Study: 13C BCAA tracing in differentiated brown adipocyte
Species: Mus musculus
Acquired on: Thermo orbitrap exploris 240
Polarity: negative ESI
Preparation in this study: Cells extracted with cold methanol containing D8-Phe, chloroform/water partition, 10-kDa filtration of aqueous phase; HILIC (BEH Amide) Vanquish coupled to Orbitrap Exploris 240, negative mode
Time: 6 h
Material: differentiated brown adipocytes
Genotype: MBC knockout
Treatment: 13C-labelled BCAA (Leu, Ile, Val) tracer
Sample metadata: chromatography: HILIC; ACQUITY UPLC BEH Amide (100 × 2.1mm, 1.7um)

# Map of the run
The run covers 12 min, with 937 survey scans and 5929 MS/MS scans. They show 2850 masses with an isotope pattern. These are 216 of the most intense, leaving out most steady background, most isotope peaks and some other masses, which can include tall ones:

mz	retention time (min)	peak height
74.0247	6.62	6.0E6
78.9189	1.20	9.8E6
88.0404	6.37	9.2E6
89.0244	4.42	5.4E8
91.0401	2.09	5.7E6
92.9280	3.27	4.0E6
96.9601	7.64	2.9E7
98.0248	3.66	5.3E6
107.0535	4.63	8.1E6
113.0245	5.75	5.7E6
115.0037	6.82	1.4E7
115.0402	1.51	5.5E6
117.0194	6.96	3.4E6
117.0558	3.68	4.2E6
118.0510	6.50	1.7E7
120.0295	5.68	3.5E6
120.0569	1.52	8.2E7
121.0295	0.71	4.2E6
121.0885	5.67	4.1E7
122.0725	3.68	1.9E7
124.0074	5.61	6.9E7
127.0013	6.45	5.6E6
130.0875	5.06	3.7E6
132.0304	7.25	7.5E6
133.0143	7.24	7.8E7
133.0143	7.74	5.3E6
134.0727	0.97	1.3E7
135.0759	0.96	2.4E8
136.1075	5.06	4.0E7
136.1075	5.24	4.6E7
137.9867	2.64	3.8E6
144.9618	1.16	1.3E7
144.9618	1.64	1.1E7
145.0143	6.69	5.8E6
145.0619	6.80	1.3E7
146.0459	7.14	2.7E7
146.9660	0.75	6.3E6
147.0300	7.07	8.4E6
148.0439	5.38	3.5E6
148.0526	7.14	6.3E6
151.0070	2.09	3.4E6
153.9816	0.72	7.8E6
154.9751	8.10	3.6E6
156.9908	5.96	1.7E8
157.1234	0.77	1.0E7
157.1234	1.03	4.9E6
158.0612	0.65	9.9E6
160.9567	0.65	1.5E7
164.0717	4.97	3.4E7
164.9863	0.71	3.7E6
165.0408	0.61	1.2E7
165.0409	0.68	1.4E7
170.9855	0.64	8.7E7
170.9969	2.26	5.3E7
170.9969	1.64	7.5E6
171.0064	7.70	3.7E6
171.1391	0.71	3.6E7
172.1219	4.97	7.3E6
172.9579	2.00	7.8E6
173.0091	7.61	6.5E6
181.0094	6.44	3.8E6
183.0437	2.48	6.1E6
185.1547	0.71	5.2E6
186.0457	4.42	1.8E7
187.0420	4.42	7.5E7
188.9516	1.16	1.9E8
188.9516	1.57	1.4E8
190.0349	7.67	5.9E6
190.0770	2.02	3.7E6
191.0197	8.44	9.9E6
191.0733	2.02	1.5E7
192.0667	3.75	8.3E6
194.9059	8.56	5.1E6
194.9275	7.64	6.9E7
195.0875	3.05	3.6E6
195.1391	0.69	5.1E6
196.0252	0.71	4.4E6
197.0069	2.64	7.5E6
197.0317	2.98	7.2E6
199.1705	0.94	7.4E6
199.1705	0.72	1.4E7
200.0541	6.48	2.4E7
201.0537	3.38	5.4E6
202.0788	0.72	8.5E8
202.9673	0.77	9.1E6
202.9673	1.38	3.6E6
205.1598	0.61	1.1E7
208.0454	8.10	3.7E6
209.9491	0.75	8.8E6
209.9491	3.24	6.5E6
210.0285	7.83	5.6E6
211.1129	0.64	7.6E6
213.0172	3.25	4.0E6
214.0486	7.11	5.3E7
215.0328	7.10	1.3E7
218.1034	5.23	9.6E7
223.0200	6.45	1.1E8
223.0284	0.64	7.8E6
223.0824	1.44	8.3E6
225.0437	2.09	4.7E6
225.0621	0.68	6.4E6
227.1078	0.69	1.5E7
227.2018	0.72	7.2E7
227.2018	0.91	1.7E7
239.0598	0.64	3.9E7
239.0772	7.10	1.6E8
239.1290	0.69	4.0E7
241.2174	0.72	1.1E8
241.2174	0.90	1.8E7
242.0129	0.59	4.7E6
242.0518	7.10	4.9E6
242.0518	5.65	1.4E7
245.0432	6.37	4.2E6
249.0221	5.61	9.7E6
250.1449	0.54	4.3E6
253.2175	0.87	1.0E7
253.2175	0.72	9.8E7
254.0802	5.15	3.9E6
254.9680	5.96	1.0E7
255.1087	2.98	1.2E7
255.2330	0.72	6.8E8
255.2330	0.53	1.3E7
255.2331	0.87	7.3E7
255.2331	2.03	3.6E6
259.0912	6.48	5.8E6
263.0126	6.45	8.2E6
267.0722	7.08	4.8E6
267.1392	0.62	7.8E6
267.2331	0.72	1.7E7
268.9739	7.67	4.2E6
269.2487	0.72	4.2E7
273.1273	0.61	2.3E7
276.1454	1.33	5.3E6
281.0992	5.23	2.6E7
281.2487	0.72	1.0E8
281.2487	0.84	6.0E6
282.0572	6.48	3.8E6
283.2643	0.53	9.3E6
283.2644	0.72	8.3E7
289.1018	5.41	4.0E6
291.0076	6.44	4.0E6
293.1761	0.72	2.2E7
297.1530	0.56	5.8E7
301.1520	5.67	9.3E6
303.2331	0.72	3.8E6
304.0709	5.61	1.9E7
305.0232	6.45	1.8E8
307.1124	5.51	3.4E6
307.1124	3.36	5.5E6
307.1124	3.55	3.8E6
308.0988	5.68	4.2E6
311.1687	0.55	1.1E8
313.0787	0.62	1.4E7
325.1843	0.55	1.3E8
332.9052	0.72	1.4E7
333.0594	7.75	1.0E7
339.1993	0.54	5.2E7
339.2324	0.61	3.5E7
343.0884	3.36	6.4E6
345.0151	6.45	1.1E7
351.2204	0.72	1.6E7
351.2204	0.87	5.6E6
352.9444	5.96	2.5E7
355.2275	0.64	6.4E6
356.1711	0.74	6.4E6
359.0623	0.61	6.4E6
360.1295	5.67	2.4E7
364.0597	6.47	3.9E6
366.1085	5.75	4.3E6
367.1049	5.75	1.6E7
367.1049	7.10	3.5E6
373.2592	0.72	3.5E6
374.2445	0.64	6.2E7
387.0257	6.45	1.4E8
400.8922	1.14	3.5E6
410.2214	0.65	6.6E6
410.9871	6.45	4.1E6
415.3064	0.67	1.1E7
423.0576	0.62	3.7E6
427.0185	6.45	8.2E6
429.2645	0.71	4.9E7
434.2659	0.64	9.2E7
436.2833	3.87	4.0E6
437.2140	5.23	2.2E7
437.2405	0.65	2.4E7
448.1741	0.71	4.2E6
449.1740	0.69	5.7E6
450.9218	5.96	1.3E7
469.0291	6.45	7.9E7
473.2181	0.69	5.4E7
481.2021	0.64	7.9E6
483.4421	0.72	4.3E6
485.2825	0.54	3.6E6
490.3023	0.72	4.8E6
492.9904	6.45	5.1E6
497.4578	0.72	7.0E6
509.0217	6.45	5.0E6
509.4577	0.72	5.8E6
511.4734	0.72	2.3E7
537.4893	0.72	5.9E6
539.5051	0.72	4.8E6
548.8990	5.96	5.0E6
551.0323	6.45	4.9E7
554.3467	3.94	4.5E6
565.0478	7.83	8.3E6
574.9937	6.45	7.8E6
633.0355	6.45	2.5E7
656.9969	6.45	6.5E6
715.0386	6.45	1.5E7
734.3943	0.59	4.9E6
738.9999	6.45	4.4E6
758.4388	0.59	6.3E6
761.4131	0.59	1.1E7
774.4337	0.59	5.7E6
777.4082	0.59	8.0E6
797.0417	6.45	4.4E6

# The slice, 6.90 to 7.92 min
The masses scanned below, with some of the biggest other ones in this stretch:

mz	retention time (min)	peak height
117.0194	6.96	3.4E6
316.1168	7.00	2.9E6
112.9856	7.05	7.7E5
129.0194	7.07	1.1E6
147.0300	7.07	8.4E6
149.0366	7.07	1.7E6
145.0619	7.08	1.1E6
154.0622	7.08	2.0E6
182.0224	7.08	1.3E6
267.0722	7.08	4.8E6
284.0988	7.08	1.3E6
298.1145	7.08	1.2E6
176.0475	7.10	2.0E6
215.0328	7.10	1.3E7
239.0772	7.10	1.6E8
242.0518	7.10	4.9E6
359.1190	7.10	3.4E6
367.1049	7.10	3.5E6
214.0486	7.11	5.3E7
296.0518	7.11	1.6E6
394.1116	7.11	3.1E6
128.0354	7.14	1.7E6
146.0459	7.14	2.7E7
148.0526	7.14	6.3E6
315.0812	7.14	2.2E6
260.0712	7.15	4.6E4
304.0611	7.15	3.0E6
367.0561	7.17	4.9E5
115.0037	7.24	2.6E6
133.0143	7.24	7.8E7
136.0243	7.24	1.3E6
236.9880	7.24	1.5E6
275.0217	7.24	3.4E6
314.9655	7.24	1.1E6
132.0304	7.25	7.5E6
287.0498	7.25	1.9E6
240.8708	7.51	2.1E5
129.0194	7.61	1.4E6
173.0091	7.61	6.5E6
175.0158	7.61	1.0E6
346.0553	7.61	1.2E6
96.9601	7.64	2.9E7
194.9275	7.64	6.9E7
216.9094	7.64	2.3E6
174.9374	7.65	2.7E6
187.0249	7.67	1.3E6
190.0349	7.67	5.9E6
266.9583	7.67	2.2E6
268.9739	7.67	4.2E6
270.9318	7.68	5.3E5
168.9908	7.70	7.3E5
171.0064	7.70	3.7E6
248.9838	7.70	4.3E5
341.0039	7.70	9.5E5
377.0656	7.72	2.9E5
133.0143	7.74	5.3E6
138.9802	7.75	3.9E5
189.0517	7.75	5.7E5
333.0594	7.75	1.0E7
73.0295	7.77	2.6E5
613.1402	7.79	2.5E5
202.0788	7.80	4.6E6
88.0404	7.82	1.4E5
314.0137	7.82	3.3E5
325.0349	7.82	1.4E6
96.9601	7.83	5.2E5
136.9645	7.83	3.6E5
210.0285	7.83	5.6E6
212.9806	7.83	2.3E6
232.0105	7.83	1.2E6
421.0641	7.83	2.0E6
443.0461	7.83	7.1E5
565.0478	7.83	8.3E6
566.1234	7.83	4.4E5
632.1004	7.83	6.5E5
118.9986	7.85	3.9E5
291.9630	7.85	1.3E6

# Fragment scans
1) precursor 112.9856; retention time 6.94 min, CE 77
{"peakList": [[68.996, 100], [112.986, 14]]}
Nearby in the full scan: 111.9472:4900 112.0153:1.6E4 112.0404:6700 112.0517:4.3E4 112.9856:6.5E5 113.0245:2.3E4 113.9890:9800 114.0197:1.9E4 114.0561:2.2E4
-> Likely Trifluoroacetic acid, O=C(O)C(F)(F)F (C2HF3O2, [M-H]-). Likely class: Carboxylic acids and derivatives.
Peak formulas, by exact mass:
68.996 CF3- (loss of CO2)
112.986 C2F3O2- (precursor)
Structure candidates for C2HF3O2 [M-H]-, most likely first:
Trifluoroacetic acid, O=C(O)C(F)(F)F: 0.82
other: 0.18

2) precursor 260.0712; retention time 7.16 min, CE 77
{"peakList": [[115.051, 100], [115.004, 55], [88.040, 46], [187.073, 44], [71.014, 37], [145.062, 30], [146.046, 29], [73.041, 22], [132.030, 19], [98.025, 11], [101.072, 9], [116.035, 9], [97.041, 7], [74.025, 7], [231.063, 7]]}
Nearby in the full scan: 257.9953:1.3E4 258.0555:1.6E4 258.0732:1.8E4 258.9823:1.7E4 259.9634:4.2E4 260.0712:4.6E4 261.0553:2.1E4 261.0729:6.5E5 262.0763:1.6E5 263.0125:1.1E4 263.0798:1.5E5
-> Small ions: 146.046 C5H8NO4-, 145.062 C5H9N2O3-, 116.035 C4H6NO3-, 115.051 C4H7N2O2-, 115.004 C4H3O4-, 101.072 C4H9N2O-, 98.025 C4H4NO2-, 97.041 C4H5N2O-, 88.040 C3H6NO2-, 74.025 C2H4NO2-, 73.041 C2H5N2O-, 71.014 C3H3O2-.

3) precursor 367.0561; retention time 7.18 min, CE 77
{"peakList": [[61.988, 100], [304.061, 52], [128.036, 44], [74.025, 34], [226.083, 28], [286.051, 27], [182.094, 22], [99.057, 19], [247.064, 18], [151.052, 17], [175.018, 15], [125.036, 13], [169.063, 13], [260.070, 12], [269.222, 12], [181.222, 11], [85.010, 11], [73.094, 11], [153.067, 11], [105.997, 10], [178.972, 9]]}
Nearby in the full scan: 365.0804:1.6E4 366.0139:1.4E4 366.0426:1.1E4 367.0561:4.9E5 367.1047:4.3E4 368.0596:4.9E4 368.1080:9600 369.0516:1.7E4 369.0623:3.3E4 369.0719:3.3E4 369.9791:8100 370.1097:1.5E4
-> Small ions: 153.067 C7H9N2O2-, 128.036 C5H6NO3-, 125.036 C5H5N2O2-, 99.057 C4H7N2O-, 74.025 C2H4NO2-. Possible markers: 74.025 (glycinate). Ranked ion formulas (unconfirmed): C10H15N4O9S- 0.09.

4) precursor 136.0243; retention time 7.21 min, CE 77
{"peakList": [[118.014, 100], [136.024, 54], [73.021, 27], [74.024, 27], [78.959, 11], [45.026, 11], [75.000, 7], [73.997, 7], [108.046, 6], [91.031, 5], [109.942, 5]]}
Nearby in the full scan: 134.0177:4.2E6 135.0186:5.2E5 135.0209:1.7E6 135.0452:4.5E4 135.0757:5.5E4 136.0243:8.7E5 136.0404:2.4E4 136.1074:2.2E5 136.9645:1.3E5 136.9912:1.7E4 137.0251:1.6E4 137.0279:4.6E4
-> Precursor loses H2O to 118.014.

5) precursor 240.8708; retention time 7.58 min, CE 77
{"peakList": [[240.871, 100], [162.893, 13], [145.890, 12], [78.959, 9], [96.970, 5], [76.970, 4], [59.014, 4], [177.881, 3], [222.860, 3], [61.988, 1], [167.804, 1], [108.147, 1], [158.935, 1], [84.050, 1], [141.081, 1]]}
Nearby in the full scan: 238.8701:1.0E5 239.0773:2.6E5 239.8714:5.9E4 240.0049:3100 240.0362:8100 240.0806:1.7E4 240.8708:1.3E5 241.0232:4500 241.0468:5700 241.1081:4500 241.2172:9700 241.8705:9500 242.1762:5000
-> Reads as inorganic or metal-containing ion.

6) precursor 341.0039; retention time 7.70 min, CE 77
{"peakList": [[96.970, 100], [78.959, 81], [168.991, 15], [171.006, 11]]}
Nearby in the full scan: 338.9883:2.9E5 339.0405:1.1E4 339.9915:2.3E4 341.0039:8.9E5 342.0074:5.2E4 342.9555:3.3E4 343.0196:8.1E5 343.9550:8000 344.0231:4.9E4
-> Ion C6H15O12P2-, likely [M-H]- of C6H16O12P2; structure open.
Peak formulas, by exact mass:
78.959 O3P-
96.970 H2O4P-
168.991 C3H6O6P-
171.006 C3H8O6P-
Structure candidates for C6H16O12P2 [M-H]-, most likely first:
1,6-di-o-phosphono-mannitol, O=P(O)(O)OCC(O)C(O)C(O)C(O)COP(=O)(O)O: 0.14
O=P(O)(O)OCC(O)C(O)C(O)C(O)C(O)P(=O)(O)O (in silico): 0.07
O=P(O)(O)OCC(O)C(O)C(O)(CO)COP(=O)(O)O (in silico): 0.03
other: 0.76

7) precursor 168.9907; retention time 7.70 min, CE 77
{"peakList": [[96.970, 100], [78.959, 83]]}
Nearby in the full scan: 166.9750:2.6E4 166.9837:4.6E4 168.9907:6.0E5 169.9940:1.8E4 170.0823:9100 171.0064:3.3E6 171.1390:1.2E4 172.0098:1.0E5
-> Elutes with scan 6, which has this ion among its fragments, so it may be a piece formed before the scan. Going by this scan only: [M-H]- of C3H7O6P; best candidate, uncertain: Glyceraldehyde 3-phosphate, O=CC(O)COP(=O)(O)O.
Peak formulas, by exact mass:
78.959 O3P- (loss of C3H6O3)
96.970 H2O4P- (loss of C3H4O2)
Structure candidates for C3H7O6P [M-H]-, most likely first:
Glyceraldehyde 3-phosphate, O=CC(O)COP(=O)(O)O: 0.61
other: 0.39

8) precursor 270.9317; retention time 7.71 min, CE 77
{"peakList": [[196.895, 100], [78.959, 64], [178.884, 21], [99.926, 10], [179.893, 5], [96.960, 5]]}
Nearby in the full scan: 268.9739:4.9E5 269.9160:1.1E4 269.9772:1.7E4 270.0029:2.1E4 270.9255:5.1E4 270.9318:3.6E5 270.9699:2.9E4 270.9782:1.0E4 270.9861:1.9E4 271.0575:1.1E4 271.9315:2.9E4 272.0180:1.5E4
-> Reads as inorganic or metal-containing ion.

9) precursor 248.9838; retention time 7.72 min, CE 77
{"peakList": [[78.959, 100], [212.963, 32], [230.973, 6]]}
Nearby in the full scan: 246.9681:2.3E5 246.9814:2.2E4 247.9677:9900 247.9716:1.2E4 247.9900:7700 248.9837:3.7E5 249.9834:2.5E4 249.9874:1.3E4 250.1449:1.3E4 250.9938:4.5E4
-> Reads as inorganic or metal-containing ion.

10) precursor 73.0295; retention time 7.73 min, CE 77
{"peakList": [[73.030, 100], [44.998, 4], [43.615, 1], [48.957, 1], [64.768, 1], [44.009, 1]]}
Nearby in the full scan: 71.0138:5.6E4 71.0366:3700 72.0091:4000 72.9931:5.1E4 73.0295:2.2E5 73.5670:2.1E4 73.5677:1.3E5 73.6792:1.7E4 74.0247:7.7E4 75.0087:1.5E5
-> Composition C3H5O2-; not identified further.

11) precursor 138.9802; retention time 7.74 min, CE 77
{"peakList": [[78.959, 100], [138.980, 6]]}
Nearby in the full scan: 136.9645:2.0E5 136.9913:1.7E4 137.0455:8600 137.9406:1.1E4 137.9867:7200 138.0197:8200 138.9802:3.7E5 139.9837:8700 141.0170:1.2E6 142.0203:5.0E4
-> Composition C2H4O5P-; not identified further. A better scan would help confirm this.
Peak formulas, by exact mass:
78.959 O3P- (loss of C2H4O2)
138.980 C2H4O5P- (precursor)

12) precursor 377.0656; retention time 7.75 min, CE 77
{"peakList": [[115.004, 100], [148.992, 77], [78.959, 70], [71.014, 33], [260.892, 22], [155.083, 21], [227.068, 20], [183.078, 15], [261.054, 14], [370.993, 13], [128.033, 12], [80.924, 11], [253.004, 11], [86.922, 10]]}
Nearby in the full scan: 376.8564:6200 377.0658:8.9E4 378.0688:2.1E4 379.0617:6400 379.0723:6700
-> Best ion formula, uncertain: C13H17N2O9S-.
Peak formulas, by exact mass:
71.014 C3H3O2-
115.004 C4H3O4-
148.992 C4H5O4S-
155.083 C7H11N2O2-
183.078 C8H11N2O3-
227.068 C9H11N2O5-
261.054 C9H13N2O5S-

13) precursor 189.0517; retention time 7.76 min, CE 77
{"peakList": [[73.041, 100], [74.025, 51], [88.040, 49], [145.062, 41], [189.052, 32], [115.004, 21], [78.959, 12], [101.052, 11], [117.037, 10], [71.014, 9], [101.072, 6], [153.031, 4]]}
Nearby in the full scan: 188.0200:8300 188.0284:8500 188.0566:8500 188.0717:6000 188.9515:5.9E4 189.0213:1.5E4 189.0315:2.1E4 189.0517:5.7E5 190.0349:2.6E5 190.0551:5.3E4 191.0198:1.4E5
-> [M-H]- of C6H10N2O5; probably Glycyl-dl-aspartic acid, NCC(=O)NC(CC(=O)O)C(=O)O or a near isomer. Likely class: Carboxylic acids and derivatives.
Peak formulas, by exact mass:
71.014 C3H3O2-
73.041 C2H5N2O-
74.025 C2H4NO2-
88.040 C3H6NO2-
101.072 C4H9N2O- (loss of C2O4)
115.004 C4H3O4- (loss of C2H6N2O)
145.062 C5H9N2O3- (loss of CO2)
153.031 C6H5N2O3- (loss of 2 H2O)
189.052 C6H9N2O5- (precursor)

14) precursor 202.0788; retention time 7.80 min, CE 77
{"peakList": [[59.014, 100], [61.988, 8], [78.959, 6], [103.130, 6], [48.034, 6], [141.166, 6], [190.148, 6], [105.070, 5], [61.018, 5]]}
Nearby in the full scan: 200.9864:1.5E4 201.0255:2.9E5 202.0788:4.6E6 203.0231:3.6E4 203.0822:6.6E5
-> Composition C12H13NP-; not identified further. Possibly formed in the source. Much of the strong signal is not assigned to this ion.

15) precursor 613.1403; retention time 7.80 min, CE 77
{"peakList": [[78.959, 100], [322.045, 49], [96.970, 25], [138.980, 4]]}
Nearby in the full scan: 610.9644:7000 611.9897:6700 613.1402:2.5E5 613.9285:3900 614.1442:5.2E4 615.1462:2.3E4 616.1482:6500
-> Likely CMP-N-acetyl-beta-neuraminate, CC(=O)NC1C(O)CC(OP(=O)(O)OCC2OC(n3ccc(N)nc3=O)C(O)C2O)(C(=O)O)OC1C(O)C(O)CO (C20H31N4O16P, [M-H]-). Likely class: Pyrimidine nucleotides.
Peak formulas, by exact mass:
78.959 O3P- metaphosphate
96.970 H2O4P- dihydrogen phosphate
138.980 C2H4O5P-
322.045 C9H13N3O8P- (piece *OP(=O)(O)OCC1OC(n2ccc(N)nc2=O)C(O)C1O)
Structure candidates for C20H31N4O16P [M-H]-, most likely first:
CMP-N-acetyl-beta-neuraminate, CC(=O)NC1C(O)CC(OP(=O)(O)OCC2OC(n3ccc(N)nc3=O)C(O)C2O)(C(=O)O)OC1C(O)C(O)CO: 0.76
other: 0.24

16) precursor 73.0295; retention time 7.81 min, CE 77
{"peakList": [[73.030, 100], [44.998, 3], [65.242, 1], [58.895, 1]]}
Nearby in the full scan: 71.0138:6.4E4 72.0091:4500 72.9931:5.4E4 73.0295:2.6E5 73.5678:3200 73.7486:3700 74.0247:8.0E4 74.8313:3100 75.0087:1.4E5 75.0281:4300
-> Composition C3H5O2-; not identified further. A better scan would help confirm this.
Peak formulas, by exact mass:
44.998 CHO2- (loss of C2H4)
73.030 C3H5O2- (precursor)
Structure candidates for C3H6O2 [M-H]-, most likely first:
propionate, CCC(=O)O: 0.09
Hydroxyacetone, CC(=O)CO: 0.04
other: 0.87

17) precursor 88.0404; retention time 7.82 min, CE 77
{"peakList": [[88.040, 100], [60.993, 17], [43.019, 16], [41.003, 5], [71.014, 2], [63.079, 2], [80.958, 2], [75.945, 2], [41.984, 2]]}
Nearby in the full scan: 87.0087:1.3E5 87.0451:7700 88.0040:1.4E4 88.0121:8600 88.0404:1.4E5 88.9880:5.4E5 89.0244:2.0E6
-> Composition C3H6NO2-; not identified further. A better scan would help confirm this.

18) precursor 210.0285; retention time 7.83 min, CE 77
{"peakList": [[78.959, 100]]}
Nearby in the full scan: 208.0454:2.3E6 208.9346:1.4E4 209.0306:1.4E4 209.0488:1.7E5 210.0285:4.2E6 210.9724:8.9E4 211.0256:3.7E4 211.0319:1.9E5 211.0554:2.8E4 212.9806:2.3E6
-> Likely Phosphocreatine, CN(CC(=O)O)C(=N)NP(=O)(O)O (C4H10N3O5P, [M-H]-).
Peak formulas, by exact mass:
78.959 O3P- metaphosphate
Structure candidates for C4H10N3O5P [M-H]-, most likely first:
Phosphocreatine, CN(CC(=O)O)C(=N)NP(=O)(O)O: 0.79
CC(NC(=N)NP(=O)(O)O)C(=O)O (in silico): 0.03
other: 0.18

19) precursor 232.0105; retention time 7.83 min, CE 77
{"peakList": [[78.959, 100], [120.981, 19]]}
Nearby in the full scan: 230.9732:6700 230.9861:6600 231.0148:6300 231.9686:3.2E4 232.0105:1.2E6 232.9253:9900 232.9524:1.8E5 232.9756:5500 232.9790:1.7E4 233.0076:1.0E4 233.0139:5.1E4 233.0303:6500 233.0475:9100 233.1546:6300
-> Appears at about the same time as scan 18, and together they fit one molecule, C4H10N3O5P, as [M-H]- there and [M+Na-2H]- here. Likely Phosphocreatine, CN(CC(=O)O)C(=N)NP(=O)(O)O (C4H10N3O5P, [M+Na-2H]-). Likely class: Carboxylic acids and derivatives. This ion alone may not settle the call.
Peak formulas, by exact mass:
78.959 O3P- metaphosphate

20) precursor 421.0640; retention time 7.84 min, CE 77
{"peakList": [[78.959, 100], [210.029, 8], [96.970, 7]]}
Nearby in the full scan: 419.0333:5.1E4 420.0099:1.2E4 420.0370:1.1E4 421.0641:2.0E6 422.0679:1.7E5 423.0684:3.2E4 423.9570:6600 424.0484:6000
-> Comes out with scan 18, and the two masses fit one molecule, C4H10N3O5P, as [M-H]- there and [2M-H]- here. Going by this scan only: Reads as inorganic or metal-containing ion.

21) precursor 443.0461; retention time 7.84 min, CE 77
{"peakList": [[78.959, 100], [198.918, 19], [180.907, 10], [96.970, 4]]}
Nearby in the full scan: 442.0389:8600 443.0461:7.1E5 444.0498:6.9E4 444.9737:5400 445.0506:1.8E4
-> Appears at about the same time as scan 18, and together they fit one molecule, C4H10N3O5P, as [M-H]- there and [2M+Na-2H]- here. Without that clue: Reads as inorganic or metal-containing ion.

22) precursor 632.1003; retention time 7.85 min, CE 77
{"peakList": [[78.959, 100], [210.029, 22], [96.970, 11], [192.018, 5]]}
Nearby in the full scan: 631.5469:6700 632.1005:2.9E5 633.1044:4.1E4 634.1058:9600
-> Reads as inorganic or metal-containing ion.

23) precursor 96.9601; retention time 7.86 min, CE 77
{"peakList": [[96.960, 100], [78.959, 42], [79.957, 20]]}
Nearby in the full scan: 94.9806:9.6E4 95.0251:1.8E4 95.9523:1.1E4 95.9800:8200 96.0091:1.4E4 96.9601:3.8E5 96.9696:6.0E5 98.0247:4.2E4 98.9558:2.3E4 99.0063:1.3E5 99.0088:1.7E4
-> Reads as inorganic or metal-containing ion. A better scan would help confirm this. The spectrum may be mixed.

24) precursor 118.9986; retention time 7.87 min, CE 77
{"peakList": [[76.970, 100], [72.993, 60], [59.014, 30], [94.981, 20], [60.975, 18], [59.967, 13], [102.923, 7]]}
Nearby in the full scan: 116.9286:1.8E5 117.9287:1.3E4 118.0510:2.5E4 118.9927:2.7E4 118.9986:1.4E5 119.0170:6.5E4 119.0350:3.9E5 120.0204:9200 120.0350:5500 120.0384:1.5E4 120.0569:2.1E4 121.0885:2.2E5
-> Composition C3H3O5-; not identified further. The spectrum may be mixed.

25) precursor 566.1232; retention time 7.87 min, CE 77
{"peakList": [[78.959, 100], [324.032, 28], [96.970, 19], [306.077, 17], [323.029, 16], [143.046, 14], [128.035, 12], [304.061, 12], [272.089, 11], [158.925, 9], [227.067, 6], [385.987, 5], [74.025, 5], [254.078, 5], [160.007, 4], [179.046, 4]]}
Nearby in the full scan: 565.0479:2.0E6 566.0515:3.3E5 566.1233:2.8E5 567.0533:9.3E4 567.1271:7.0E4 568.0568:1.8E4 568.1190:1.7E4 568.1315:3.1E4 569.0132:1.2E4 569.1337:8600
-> Small ions: 143.046 C5H7N2O3-, 128.035 C5H6NO3-, 74.025 C2H4NO2-. The spectrum may be mixed.

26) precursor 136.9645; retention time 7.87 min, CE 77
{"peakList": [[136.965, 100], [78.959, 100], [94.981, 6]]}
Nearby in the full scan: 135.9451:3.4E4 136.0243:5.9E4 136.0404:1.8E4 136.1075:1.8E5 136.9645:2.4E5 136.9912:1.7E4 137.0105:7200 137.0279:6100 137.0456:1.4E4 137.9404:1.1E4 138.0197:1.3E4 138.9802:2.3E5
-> Best ion formula, uncertain: C2H2O5P-.
Peak formulas, by exact mass:
78.959 O3P- (loss of C2H2O2)
136.965 C2H2O5P- (precursor)
Structure candidates for C2H3O5P [M-H]-, most likely first:
O=C1COP(=O)(O)O1 (in silico): 0.11
other: 0.89

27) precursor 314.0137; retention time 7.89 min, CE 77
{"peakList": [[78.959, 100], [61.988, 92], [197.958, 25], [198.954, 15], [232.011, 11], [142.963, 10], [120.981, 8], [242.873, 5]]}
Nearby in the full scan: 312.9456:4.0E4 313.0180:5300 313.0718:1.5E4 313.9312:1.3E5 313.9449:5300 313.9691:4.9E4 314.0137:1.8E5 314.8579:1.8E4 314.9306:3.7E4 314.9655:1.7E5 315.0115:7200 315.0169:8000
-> Reads as inorganic or metal-containing ion. The spectrum may be mixed.

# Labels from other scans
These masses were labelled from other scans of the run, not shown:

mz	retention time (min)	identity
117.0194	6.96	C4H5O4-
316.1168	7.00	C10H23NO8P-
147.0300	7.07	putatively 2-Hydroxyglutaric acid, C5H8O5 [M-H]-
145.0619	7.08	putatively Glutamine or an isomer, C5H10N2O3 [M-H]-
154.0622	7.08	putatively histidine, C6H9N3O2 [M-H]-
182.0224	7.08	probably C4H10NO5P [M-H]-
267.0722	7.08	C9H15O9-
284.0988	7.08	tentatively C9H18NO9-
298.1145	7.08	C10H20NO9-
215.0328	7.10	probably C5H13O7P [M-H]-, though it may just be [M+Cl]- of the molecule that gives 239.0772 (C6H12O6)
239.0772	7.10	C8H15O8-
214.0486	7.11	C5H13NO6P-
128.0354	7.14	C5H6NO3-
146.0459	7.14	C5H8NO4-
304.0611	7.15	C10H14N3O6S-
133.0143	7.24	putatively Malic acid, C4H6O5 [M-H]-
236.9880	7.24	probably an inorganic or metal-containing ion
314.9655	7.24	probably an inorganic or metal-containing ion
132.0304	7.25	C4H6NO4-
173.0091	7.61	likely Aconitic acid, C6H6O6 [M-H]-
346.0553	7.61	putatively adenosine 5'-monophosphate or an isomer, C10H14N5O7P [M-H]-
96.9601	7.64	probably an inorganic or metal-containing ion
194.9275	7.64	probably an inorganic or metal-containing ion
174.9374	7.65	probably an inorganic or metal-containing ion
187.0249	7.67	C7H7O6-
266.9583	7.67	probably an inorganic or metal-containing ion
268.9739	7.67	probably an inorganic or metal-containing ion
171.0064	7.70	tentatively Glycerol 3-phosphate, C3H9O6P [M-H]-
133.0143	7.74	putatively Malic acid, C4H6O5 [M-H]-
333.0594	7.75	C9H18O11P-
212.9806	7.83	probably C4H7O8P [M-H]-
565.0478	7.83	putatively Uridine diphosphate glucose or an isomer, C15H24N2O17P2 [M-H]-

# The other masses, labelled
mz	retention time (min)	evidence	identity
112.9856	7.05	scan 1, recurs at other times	likely Trifluoroacetic acid, C2HF3O2 [M-H]-, usually a lab contaminant (perhaps background, or a peak's tail)
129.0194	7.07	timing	probably [M-H-H2O]- of the molecule that gives 147.0300 (putatively 2-Hydroxyglutaric acid)
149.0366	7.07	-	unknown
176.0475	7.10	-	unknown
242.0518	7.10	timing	probably [M+NO3]- of the molecule that gives 239.0772 (C6H12O6)
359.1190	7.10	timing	probably [2M-H]- of the molecule that gives 239.0772 (C6H12O6)
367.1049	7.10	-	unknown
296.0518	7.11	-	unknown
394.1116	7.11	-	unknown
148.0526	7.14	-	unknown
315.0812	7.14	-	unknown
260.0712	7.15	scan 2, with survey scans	probably an isotope peak of 258.0733
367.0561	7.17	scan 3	unknown
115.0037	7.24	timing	probably [M-H-H2O]- of the molecule that gives 133.0143 (putatively Malic acid)
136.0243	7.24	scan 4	unknown
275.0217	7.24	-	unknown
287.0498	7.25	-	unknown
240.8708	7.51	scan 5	probably an inorganic or metal-containing ion
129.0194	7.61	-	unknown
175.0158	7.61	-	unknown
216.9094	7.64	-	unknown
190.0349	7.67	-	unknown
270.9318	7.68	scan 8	probably an inorganic or metal-containing ion
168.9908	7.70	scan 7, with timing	tentatively Glyceraldehyde 3-phosphate, C3H7O6P [M-H]-, though it may just be [M+Cl]- of the molecule that gives 133.0143 (putatively Malic acid)
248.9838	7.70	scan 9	probably an inorganic or metal-containing ion
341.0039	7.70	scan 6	probably C6H16O12P2 [M-H]-
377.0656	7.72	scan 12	tentatively C13H17N2O9S-
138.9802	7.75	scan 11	probably C2H4O5P-
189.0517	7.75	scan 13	likely Glycyl-dl-aspartic acid or an isomer, C6H10N2O5 [M-H]-
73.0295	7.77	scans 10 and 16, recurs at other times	probably C3H5O2- (perhaps background, or a peak's tail)
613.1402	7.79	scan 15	likely CMP-N-acetyl-beta-neuraminate, C20H31N4O16P [M-H]-
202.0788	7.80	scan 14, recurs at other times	probably C12H13NP- (the spectrum may be mixed) (perhaps background, or a peak's tail)
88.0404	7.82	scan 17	probably C3H6NO2-
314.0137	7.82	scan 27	probably an inorganic or metal-containing ion
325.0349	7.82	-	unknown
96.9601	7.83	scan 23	probably an inorganic or metal-containing ion
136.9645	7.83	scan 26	tentatively C2H2O5P-
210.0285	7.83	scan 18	likely Phosphocreatine, C4H10N3O5P [M-H]-
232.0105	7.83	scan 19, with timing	probably [M+Na-2H]- of the molecule that gives 210.0285 (likely Phosphocreatine)
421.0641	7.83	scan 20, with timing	probably [2M-H]- of the molecule that gives 210.0285 (likely Phosphocreatine)
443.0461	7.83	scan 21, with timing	probably [2M+Na-2H]- of the molecule that gives 210.0285 (likely Phosphocreatine)
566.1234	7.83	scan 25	unknown
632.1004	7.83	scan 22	probably an inorganic or metal-containing ion
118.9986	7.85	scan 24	probably C3H3O5- (the spectrum may be mixed)
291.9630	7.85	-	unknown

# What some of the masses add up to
- At 7.07 min, 2 masses probably come from one molecule, putatively 2-Hydroxyglutaric acid (C5H8O5): 147.0300 [M-H]- and 129.0194 [M-H-H2O]-.
- At 7.10 min, 3 masses probably come from one molecule, C6H12O6: 239.0772 [M+CH3COO]-, 242.0518 [M+NO3]- and 359.1190 [2M-H]-.
- At 7.24 min, 2 masses probably come from one molecule, putatively Malic acid (C4H6O5): 133.0143 [M-H]- and 115.0037 [M-H-H2O]-.
- At 7.83 min, 4 masses probably come from one molecule, likely Phosphocreatine (C4H10N3O5P): 210.0285 [M-H]-, 232.0105 [M+Na-2H]-, 421.0641 [2M-H]- and 443.0461 [2M+Na-2H]-.